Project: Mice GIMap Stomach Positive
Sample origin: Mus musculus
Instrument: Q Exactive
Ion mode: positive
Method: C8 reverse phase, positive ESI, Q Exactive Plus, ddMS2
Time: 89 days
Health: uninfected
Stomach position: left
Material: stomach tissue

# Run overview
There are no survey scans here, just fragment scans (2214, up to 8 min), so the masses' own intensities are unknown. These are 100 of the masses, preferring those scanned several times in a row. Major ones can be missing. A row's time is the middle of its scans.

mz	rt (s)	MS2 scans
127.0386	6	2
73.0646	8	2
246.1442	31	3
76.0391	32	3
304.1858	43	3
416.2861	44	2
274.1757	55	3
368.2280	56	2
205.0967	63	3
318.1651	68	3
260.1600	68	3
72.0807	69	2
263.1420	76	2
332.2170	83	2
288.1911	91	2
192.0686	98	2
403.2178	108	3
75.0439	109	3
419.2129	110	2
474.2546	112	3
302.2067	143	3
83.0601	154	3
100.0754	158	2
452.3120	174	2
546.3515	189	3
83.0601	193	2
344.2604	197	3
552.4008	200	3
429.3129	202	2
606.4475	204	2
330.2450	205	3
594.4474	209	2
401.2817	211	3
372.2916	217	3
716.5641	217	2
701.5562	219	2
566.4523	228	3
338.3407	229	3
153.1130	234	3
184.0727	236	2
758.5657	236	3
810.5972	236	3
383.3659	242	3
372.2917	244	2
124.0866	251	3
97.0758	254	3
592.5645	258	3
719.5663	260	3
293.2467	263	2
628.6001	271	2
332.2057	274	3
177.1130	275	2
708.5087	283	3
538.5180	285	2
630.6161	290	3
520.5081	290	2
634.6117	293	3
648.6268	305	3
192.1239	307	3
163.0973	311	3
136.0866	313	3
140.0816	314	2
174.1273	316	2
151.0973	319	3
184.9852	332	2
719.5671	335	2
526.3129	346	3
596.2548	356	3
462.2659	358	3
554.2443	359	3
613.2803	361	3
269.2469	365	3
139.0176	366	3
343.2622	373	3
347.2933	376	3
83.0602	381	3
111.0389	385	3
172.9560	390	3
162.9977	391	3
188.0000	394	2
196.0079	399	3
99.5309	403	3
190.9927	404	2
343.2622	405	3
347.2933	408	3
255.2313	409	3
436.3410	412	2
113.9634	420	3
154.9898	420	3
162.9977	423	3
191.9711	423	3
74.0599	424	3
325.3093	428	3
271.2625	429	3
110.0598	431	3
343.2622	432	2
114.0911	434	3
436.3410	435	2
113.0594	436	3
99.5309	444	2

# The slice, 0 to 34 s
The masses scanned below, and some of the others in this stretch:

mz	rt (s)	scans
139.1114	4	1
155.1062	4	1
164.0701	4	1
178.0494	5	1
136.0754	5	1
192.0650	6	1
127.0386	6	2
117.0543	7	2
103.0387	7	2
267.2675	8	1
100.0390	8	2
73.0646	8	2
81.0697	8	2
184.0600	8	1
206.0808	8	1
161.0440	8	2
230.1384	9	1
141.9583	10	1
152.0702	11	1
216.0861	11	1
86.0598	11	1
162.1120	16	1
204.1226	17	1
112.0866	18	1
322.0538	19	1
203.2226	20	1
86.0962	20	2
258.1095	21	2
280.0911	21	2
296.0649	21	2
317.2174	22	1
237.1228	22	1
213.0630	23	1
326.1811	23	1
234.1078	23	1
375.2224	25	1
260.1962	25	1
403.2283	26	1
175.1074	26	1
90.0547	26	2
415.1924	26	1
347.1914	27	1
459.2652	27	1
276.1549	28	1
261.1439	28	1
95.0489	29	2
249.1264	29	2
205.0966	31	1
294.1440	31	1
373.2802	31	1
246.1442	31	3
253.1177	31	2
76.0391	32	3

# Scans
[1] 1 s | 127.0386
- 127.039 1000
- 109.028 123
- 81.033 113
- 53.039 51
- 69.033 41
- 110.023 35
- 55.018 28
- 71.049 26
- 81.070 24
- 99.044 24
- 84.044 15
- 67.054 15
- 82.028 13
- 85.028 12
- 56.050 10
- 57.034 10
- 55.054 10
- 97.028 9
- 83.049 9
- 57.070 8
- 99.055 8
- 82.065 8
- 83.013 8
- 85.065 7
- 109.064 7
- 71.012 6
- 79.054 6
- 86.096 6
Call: Ion formula C6H7O3+; adduct and structure open. Estimated probability 1.00.
Peak assignments: 53.039 C4H5+; 55.018 C3H3O+; 55.054 C4H7+; 57.034 C3H5O+; 69.033 C4H5O+; 71.012 C3H3O2+; 71.049 C4H7O+; 81.033 C5H5O+; 83.013 C4H3O2+; 83.049 C5H7O+; 85.028 C4H5O2+; 97.028 C5H5O2+; 99.044 C5H7O2+; 109.028 C6H5O2+; 127.039 C6H7O3+ precursor

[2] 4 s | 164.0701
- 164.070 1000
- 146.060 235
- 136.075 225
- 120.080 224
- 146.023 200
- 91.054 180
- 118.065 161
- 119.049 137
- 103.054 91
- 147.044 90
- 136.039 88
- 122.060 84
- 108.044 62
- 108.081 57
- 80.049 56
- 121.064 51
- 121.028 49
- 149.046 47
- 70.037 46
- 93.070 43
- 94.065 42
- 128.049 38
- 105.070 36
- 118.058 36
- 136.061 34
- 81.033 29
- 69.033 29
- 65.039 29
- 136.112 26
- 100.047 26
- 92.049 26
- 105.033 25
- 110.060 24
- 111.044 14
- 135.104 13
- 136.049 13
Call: Ion formula C9H10NO2+; adduct and structure open. Estimated probability 0.97.
Peak assignments: 65.039 C5H5+; 69.033 C4H5O+; 80.049 C5H6N+; 81.033 C5H5O+; 91.054 C7H7+; 92.049 C6H6N+; 93.070 C7H9+; 94.065 C6H8N+; 103.054 C8H7+; 105.033 C7H5O+; 105.070 C8H9+; 108.044 C6H6NO+; 108.081 C7H10N+; 110.060 C6H8NO+; 111.044 C6H7O2+; 118.065 C8H8N+; 119.049 C8H7O+; 120.080 C8H10N+; 121.028 C7H5O2+; 121.064 C8H9O+; 122.060 C7H8NO+; 128.049 C9H6N+; 136.039 C7H6NO2+; 136.075 C8H10NO+; 146.060 C9H8NO+; 147.044 C9H7O2+; 149.046 C8H7NO2+•; 164.070 C9H10NO2+ precursor

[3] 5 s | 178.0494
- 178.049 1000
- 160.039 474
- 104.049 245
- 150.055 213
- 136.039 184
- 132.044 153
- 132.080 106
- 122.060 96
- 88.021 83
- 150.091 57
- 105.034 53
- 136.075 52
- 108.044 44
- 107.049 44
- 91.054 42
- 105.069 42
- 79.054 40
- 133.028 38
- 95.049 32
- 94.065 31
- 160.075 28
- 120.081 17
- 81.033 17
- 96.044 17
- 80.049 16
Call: Ion formula C9H8NO3+; adduct and structure open. Estimated probability 0.99.
Peak assignments: 79.054 C6H7+; 91.054 C7H7+; 94.065 C6H8N+; 95.049 C6H7O+; 104.049 C7H6N+; 105.034 C7H5O+; 107.049 C7H7O+; 108.044 C6H6NO+; 122.060 C7H8NO+; 132.044 C8H6NO+; 133.028 C8H5O2+; 136.039 C7H6NO2+; 150.055 C8H8NO2+; 160.039 C9H6NO2+; 178.049 C9H8NO3+ precursor

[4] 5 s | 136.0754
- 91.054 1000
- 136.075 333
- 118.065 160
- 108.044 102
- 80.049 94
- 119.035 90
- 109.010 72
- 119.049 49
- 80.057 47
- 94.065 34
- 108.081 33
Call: Ion formula C8H10NO+; adduct and structure open. Estimated probability 1.00.
Peak assignments: 80.049 C5H6N+; 91.054 C7H7+; 108.044 C6H6NO+; 118.065 C8H8N+; 119.049 C8H7O+; 136.075 C8H10NO+ precursor

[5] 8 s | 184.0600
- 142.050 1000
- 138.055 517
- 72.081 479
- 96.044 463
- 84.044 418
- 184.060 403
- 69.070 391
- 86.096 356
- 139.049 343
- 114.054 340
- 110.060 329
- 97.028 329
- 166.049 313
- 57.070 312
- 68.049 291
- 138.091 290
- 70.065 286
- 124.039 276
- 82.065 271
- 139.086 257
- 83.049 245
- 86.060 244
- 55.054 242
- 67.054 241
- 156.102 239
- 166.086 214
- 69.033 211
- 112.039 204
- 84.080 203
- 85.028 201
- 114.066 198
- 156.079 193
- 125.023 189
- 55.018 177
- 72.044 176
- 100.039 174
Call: Ion formula C8H10NO4+; adduct and structure open. Estimated probability 0.98.
Peak assignments: 55.018 C3H3O+; 55.054 C4H7+; 67.054 C5H7+; 68.049 C4H6N+; 69.033 C4H5O+; 69.070 C5H9+; 70.065 C4H8N+; 72.044 C3H6NO+; 82.065 C5H8N+; 83.049 C5H7O+; 84.044 C4H6NO+; 84.080 C5H10N+; 85.028 C4H5O2+; 86.060 C4H8NO+; 96.044 C5H6NO+; 97.028 C5H5O2+; 100.039 C4H6NO2+; 110.060 C6H8NO+; 112.039 C5H6NO2+; 114.054 C5H8NO2+; 124.039 C6H6NO2+; 125.023 C6H5O3+; 138.055 C7H8NO2+; 142.050 C6H8NO3+; 166.049 C8H8NO3+; 184.060 C8H10NO4+ precursor

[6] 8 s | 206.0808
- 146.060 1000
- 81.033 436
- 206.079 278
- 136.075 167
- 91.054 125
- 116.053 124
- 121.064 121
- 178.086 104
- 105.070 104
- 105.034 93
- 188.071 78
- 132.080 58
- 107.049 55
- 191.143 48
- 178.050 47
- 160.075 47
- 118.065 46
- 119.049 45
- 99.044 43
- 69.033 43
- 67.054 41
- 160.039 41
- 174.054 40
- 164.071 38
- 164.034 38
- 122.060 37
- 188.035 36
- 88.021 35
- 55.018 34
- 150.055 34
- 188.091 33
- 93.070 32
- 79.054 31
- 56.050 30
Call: Ion formula C11H12NO3+; adduct and structure open. Estimated probability 0.99.
Peak assignments: 67.054 C5H7+; 69.033 C4H5O+; 81.033 C5H5O+; 91.054 C7H7+; 99.044 C5H7O2+; 105.034 C7H5O+; 105.070 C8H9+; 107.049 C7H7O+; 118.065 C8H8N+; 119.049 C8H7O+; 121.064 C8H9O+; 132.080 C9H10N+; 136.075 C8H10NO+; 146.060 C9H8NO+; 160.039 C9H6NO2+; 160.075 C10H10NO+; 174.054 C10H8NO2+; 178.050 C9H8NO3+; 178.086 C10H12NO2+; 188.071 C11H10NO2+; 206.079 C11H12NO3+ precursor

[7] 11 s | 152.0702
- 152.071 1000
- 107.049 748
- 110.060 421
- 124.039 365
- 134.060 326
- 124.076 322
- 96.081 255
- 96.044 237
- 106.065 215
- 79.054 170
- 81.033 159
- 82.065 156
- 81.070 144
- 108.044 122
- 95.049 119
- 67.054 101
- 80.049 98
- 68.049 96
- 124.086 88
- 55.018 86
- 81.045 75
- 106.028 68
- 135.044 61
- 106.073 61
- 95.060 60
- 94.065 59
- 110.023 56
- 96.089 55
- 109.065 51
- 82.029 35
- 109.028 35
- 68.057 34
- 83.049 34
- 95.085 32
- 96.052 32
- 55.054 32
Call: Ion formula C8H10NO2+; adduct and structure open. Estimated probability 0.99.
Peak assignments: 55.018 C3H3O+; 55.054 C4H7+; 67.054 C5H7+; 68.049 C4H6N+; 79.054 C6H7+; 80.049 C5H6N+; 81.033 C5H5O+; 81.070 C6H9+; 82.029 C4H4NO+; 82.065 C5H8N+; 83.049 C5H7O+; 94.065 C6H8N+; 95.049 C6H7O+; 96.044 C5H6NO+; 96.081 C6H10N+; 106.028 C6H4NO+; 106.065 C7H8N+; 107.049 C7H7O+; 108.044 C6H6NO+; 109.028 C6H5O2+; 109.065 C7H9O+; 110.023 C5H4NO2+; 110.060 C6H8NO+; 124.039 C6H6NO2+; 124.076 C7H10NO+; 134.060 C8H8NO+; 135.044 C8H7O2+; 152.071 C8H10NO2+ precursor

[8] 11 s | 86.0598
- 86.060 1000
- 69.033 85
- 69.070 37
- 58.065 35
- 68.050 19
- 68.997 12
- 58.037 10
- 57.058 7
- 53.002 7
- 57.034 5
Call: Ion formula C4H8NO+; adduct and structure open. Estimated probability 1.00.
Peak assignments: 57.034 C3H5O+; 58.065 C3H8N+; 68.050 C4H6N+; 69.033 C4H5O+; 86.060 C4H8NO+ precursor

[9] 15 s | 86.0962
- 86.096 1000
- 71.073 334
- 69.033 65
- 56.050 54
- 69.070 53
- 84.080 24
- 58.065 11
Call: Ion formula C5H12N+; adduct and structure open. A better scan would help confirm this. Estimated probability 0.98.
Peak assignments: 56.050 C3H6N+; 69.070 C5H9+; 86.096 C5H12N+ precursor

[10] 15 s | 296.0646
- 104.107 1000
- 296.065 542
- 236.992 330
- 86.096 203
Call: Likely Glycero-3-phosphocholine, C[N+](C)(C)CCOP(=O)([O-])OCC(O)CO (C8H20NO6P, [M+K]+). Estimated probability 0.87.
Ranked candidates for C8H20NO6P [M+K]+: 0.87 Glycero-3-phosphocholine, C[N+](C)(C)CCOP(=O)([O-])OCC(O)CO; 0.13 other
Peak assignments: 86.096 C5H12N+; 104.107 C5H14NO+ choline; 236.992 C5H11KO6P+ (*CCOP(=O)([O-])OCC(O)CO); 296.065 C8H20KNO6P+ precursor

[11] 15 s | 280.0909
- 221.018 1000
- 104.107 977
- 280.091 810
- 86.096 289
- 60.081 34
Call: Elutes with scan 10, and together they fit one molecule, C8H20NO6P, as [M+K]+ there and [M+Na]+ here. Glycero-3-phosphocholine, C8H20NO6P, [M+Na]+, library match (level 2). SMILES P(=O)([O-])(OCC[N+](C)(C)C)OCC(O)CO.
Peak assignments: 60.081 C3H10N+ protonated trimethylamine; 86.096 C5H12N+; 104.107 C5H14NO+ choline; 221.018 C5H11NaO6P+ (*CCOP(=O)([O-])OCC(O)CO); 280.091 C8H20NNaO6P+ precursor

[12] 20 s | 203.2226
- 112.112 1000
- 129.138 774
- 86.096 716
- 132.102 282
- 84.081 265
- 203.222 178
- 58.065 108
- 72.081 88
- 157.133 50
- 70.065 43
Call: [M+H]+ of C10H26N4. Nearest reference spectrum Spermine, NCCCNCCCCNCCCN; the fit is partial, so an isomer is as likely.
Peak assignments: 58.065 C3H8N+; 84.081 C5H10N+; 86.096 C5H12N+; 129.138 C7H17N2+; 203.222 C10H27N4+ precursor

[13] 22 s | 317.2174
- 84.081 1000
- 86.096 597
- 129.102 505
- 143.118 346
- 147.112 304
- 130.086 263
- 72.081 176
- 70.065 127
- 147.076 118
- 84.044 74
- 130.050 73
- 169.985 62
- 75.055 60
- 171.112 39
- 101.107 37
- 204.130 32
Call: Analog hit: isoleucylisoleucyllysine | CCC(C)C(N)C(=O)NC(C(=O)NC(CCCCN)C(=O)O)C(C)CC | [M+H]+ | delta -56.0626 | -C4H8. That gives C14H28N4O4 ([M+H]+). The link is tentative.
Peak assignments: 70.065 C4H8N+; 72.081 C4H10N+; 84.044 C4H6NO+; 84.081 C5H10N+; 86.096 C5H12N+; 101.107 C5H13N2+; 129.102 C6H13N2O+; 130.050 C5H8NO3+; 130.086 C6H12NO2+; 143.118 C7H15N2O+; 147.112 C6H15N2O2+; 171.112 C8H15N2O2+

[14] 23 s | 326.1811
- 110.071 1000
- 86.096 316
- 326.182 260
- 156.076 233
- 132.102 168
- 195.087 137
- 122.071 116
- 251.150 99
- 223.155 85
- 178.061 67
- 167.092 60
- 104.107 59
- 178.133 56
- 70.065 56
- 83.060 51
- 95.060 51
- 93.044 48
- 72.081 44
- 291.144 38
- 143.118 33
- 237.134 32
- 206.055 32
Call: C14H24N5O4+; most likely C14H23N5O4 as [M+H]+. No structure assigned. Estimated probability 0.98.
Peak assignments: 70.065 C4H8N+; 72.081 C4H10N+; 83.060 C4H7N2+; 86.096 C5H12N+; 93.044 C5H5N2+; 95.060 C5H7N2+; 104.107 C5H14NO+; 110.071 C5H8N3+; 122.071 C6H8N3+; 132.102 C6H14NO2+; 156.076 C6H10N3O2+; 167.092 C7H11N4O+; 178.061 C8H8N3O2+; 178.133 C10H16N3+; 195.087 C8H11N4O2+; 223.155 C11H19N4O+; 251.150 C12H19N4O2+; 326.182 C14H24N5O4+ precursor

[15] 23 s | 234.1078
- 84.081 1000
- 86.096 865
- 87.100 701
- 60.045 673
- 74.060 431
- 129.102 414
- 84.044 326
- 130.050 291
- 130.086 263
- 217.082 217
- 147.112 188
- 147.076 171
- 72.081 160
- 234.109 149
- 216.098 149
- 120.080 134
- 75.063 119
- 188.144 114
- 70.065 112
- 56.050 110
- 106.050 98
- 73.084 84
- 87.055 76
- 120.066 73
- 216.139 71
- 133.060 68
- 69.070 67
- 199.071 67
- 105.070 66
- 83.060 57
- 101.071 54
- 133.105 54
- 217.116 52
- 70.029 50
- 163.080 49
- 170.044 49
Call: C8H16N3O5+; most likely C8H15N3O5 as [M+H]+. No structure assigned. Estimated probability 0.98.
Ranked candidates for C8H15N3O5 [M+H]+: 0.16 Ser-Gln, NC(=O)CCC(NC(=O)C(N)CO)C(=O)O; 0.84 other
Peak assignments: 56.050 C3H6N+; 60.045 C2H6NO+; 69.070 C5H9+; 70.029 C3H4NO+; 70.065 C4H8N+; 72.081 C4H10N+; 74.060 C3H8NO+; 83.060 C4H7N2+; 84.044 C4H6NO+; 84.081 C5H10N+; 86.096 C5H12N+; 87.055 C3H7N2O+; 101.071 C4H9N2O+; 106.050 C3H8NO3+; 120.066 C4H10NO3+; 129.102 C6H13N2O+; 130.050 C5H8NO3+; 130.086 C6H12NO2+; 133.060 C4H9N2O3+; 147.076 C5H11N2O3+; 147.112 C6H15N2O2+; 170.044 C7H8NO4+; 199.071 C8H11N2O4+; 216.098 C8H14N3O4+; 217.082 C8H13N2O5+; 234.109 C8H16N3O5+ precursor

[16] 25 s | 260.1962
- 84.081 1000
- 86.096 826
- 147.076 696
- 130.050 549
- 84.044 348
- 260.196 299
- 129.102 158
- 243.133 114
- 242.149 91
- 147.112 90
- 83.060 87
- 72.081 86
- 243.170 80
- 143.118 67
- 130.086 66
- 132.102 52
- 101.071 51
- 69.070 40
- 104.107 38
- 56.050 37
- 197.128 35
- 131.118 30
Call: Ion formula C12H26N3O3+; adduct and structure open. Estimated probability 1.00. Likely class: Carboxylic acids and derivatives.
Peak assignments: 69.070 C5H9+; 72.081 C4H10N+; 83.060 C4H7N2+; 84.044 C4H6NO+; 84.081 C5H10N+; 86.096 C5H12N+; 101.071 C4H9N2O+; 129.102 C6H13N2O+; 130.050 C5H8NO3+; 130.086 C6H12NO2+; 132.102 C6H14NO2+; 143.118 C7H15N2O+; 147.076 C5H11N2O3+; 147.112 C6H15N2O2+; 243.170 C12H23N2O3+; 260.196 C12H26N3O3+ precursor

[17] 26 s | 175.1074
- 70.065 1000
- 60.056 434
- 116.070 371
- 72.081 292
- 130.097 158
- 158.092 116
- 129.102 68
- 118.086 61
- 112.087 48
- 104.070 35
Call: C7H15N2O3+; most likely C7H14N2O3 as [M+H]+. No structure assigned. Estimated probability 0.98.
Ranked candidates for C7H14N2O3 [M+H]+: 0.50 Gly-Val, CC(C)C(NC(=O)CN)C(=O)O; 0.50 other
Peak assignments: 70.065 C4H8N+; 72.081 C4H10N+; 116.070 C5H10NO2+; 118.086 C5H12NO2+; 129.102 C6H13N2O+

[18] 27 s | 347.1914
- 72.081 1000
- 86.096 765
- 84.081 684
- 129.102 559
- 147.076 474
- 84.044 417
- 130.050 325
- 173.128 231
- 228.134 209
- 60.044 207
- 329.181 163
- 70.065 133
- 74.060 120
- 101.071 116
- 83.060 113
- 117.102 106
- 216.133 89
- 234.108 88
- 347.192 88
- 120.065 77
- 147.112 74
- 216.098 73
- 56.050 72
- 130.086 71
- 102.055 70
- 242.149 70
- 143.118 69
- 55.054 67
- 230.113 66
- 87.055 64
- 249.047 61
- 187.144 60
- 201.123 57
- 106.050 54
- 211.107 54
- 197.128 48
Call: C14H27N4O6+; most likely C14H26N4O6 as [M+H]+. No structure assigned. Estimated probability 0.95.
Peak assignments: 55.054 C4H7+; 56.050 C3H6N+; 60.044 C2H6NO+; 70.065 C4H8N+; 72.081 C4H10N+; 74.060 C3H8NO+; 83.060 C4H7N2+; 84.044 C4H6NO+; 84.081 C5H10N+; 86.096 C5H12N+; 87.055 C3H7N2O+; 101.071 C4H9N2O+; 102.055 C4H8NO2+; 106.050 C3H8NO3+; 117.102 C5H13N2O+; 120.065 C4H10NO3+; 129.102 C6H13N2O+; 130.050 C5H8NO3+; 130.086 C6H12NO2+; 143.118 C7H15N2O+; 147.076 C5H11N2O3+; 147.112 C6H15N2O2+; 173.128 C8H17N2O2+; 187.144 C9H19N2O2+; 197.128 C10H17N2O2+; 201.123 C9H17N2O3+; 211.107 C10H15N2O3+; 216.098 C8H14N3O4+; 216.133 C9H18N3O3+; 228.134 C10H18N3O3+; 230.113 C9H16N3O4+; 234.108 C8H16N3O5+; 242.149 C11H20N3O3+; 329.181 C14H25N4O5+; 347.192 C14H27N4O6+ precursor

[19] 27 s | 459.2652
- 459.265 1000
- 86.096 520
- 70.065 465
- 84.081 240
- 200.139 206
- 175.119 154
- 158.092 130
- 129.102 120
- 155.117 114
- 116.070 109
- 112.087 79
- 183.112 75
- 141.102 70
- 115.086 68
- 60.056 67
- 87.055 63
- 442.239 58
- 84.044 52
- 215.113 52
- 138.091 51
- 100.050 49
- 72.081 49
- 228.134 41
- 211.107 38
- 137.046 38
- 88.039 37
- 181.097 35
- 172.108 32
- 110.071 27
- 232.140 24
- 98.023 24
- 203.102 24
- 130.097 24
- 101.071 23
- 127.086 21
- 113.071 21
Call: C18H35N8O6+; most likely C18H34N8O6 as [M+H]+. No structure assigned. Estimated probability 0.95.
Ranked candidates for C18H34N8O6 [M+H]+: 0.12 CC(C)CC(NC(=O)C(N)CC(N)=O)C(=O)NCC(=O)NC(CCCNC(=N)N)C(=O)O (in silico); 0.88 other
Peak assignments: 70.065 C4H8N+; 72.081 C4H10N+; 84.044 C4H6NO+; 84.081 C5H10N+; 86.096 C5H12N+; 87.055 C3H7N2O+; 88.039 C3H6NO2+; 98.023 C4H4NO2+; 100.050 C3H6N3O+; 101.071 C4H9N2O+; 110.071 C5H8N3+; 112.087 C5H10N3+; 113.071 C5H9N2O+; 115.086 C5H11N2O+; 116.070 C5H10NO2+; 127.086 C6H11N2O+; 129.102 C6H13N2O+; 130.097 C5H12N3O+; 137.046 C5H5N4O+; 138.091 C8H12NO+; 141.102 C7H13N2O+; 155.117 C8H15N2O+; 158.092 C6H12N3O2+; 172.108 C7H14N3O2+; 175.119 C6H15N4O2+; 181.097 C9H13N2O2+; 183.112 C9H15N2O2+; 200.139 C9H18N3O2+; 203.102 C8H15N2O4+; 211.107 C10H15N2O3+; 215.113 C8H15N4O3+; 228.134 C10H18N3O3+; 232.140 C8H18N5O3+; 442.239 C18H32N7O6+; 459.265 C18H35N8O6+ precursor

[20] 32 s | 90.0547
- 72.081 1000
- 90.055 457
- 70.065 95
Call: Ion formula C3H8NO2+; adduct and structure open. A better scan would help confirm this.

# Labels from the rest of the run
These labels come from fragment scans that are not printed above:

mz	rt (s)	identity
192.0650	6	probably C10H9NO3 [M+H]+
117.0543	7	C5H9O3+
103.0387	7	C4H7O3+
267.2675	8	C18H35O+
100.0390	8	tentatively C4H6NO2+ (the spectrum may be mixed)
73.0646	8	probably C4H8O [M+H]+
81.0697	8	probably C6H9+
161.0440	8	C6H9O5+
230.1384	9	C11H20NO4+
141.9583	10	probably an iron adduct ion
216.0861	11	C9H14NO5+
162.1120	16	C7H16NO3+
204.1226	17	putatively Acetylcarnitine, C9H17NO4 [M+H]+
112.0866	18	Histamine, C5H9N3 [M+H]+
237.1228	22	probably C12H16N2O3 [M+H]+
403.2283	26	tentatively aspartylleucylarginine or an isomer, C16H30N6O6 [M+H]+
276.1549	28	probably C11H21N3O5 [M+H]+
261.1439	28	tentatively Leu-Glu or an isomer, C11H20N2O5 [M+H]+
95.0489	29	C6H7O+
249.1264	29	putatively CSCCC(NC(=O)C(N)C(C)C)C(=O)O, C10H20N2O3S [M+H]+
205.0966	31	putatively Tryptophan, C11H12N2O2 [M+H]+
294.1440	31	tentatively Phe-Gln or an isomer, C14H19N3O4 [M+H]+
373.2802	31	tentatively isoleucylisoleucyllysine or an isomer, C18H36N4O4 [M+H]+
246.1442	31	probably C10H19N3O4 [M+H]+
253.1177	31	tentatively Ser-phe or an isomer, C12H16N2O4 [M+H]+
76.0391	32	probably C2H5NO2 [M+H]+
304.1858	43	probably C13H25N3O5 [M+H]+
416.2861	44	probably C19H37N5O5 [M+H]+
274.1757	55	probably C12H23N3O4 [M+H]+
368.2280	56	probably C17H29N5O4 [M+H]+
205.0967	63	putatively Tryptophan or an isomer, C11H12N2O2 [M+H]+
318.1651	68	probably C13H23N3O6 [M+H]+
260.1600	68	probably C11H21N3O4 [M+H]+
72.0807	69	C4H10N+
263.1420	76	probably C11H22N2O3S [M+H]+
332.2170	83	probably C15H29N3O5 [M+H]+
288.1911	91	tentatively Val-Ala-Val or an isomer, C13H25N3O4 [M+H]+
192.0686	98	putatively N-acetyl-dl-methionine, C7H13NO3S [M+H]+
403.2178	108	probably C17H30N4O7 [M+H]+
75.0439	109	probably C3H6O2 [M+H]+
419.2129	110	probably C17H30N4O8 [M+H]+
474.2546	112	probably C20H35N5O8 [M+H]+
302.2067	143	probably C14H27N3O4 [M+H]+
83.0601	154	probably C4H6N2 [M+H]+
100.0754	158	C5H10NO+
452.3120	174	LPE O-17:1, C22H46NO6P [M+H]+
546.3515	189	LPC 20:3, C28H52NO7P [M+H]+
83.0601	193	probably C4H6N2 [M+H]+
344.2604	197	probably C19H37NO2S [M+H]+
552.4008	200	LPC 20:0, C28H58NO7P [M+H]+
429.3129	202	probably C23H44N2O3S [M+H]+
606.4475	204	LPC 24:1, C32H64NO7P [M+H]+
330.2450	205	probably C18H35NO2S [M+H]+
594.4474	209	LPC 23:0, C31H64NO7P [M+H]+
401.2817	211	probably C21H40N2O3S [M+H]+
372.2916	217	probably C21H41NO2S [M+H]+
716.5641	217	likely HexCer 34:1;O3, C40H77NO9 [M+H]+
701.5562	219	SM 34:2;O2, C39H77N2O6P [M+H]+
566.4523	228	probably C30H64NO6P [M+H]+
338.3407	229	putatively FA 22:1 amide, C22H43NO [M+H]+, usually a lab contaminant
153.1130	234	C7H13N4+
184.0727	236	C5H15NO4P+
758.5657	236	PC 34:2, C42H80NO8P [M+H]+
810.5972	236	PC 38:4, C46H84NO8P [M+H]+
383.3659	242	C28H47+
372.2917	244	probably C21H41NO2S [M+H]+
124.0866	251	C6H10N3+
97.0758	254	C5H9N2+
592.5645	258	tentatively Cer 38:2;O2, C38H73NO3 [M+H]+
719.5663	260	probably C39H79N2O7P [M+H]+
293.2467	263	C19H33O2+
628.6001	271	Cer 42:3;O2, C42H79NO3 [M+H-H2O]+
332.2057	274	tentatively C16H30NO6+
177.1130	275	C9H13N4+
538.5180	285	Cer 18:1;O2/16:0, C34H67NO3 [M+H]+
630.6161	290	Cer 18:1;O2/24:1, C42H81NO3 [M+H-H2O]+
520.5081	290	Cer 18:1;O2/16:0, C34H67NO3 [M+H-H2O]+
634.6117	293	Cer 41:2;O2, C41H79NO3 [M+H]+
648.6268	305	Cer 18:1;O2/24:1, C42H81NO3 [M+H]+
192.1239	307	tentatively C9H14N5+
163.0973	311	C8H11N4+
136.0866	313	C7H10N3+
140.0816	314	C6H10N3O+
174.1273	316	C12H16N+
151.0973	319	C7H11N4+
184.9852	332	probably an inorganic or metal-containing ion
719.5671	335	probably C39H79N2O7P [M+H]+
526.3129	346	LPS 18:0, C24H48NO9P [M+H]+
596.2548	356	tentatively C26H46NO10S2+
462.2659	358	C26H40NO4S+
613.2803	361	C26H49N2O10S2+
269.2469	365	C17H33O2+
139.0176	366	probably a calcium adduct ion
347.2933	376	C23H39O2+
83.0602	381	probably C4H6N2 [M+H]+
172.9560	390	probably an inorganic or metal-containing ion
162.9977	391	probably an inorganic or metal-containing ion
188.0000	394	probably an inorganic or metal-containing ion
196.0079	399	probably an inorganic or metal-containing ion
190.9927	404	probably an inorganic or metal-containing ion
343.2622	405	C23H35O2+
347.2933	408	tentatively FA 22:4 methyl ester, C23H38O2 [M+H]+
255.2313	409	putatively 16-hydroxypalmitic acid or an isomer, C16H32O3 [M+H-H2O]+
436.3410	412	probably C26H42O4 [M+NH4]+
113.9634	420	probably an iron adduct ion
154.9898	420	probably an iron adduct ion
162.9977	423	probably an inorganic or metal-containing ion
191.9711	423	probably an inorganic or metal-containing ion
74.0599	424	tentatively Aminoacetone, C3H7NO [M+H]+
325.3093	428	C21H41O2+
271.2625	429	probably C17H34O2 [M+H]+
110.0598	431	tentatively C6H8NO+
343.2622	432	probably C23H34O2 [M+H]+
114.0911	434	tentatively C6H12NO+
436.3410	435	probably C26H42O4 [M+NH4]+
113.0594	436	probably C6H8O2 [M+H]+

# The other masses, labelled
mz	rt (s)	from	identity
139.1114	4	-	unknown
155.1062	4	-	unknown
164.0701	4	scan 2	C9H10NO2+
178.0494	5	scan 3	C9H8NO3+
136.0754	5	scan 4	C8H10NO+
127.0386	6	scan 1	C6H7O3+
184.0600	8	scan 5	C8H10NO4+
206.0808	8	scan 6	C11H12NO3+
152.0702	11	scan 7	C8H10NO2+
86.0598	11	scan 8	C4H8NO+
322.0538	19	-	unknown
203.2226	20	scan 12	tentatively Spermine or an isomer, C10H26N4 [M+H]+
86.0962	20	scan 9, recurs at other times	probably C5H12N+ (perhaps background, or a peak's tail)
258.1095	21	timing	probably [M+H]+ of the molecule that gives 280.0911 (putatively Glycero-3-phosphocholine)
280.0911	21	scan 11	putatively Glycero-3-phosphocholine, C8H20NO6P [M+Na]+
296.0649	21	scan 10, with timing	probably [M+K]+ of the molecule that gives 280.0911 (putatively Glycero-3-phosphocholine)
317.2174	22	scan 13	probably C14H28N4O4 [M+H]+
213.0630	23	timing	probably [M+K]+ of the molecule that gives 175.1074 (C7H14N2O3)
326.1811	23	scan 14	probably C14H23N5O4 [M+H]+
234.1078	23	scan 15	probably C8H15N3O5 [M+H]+
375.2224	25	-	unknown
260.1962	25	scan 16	C12H26N3O3+
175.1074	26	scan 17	probably C7H14N2O3 [M+H]+
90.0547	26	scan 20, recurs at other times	probably C3H8NO2+ (perhaps background, or a peak's tail)
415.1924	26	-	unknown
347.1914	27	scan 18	probably C14H26N4O6 [M+H]+
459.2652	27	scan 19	probably C18H34N8O6 [M+H]+
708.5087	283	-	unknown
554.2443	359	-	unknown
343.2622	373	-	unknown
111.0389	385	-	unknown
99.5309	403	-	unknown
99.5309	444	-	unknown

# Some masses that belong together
- At 21 s, 3 masses probably come from one molecule, putatively Glycero-3-phosphocholine (C8H20NO6P): 280.0911 [M+Na]+, 258.1095 [M+H]+ and 296.0649 [M+K]+.
- At 26 s, 2 masses probably come from one molecule, C7H14N2O3: 175.1074 [M+H]+ and 213.0630 [M+K]+.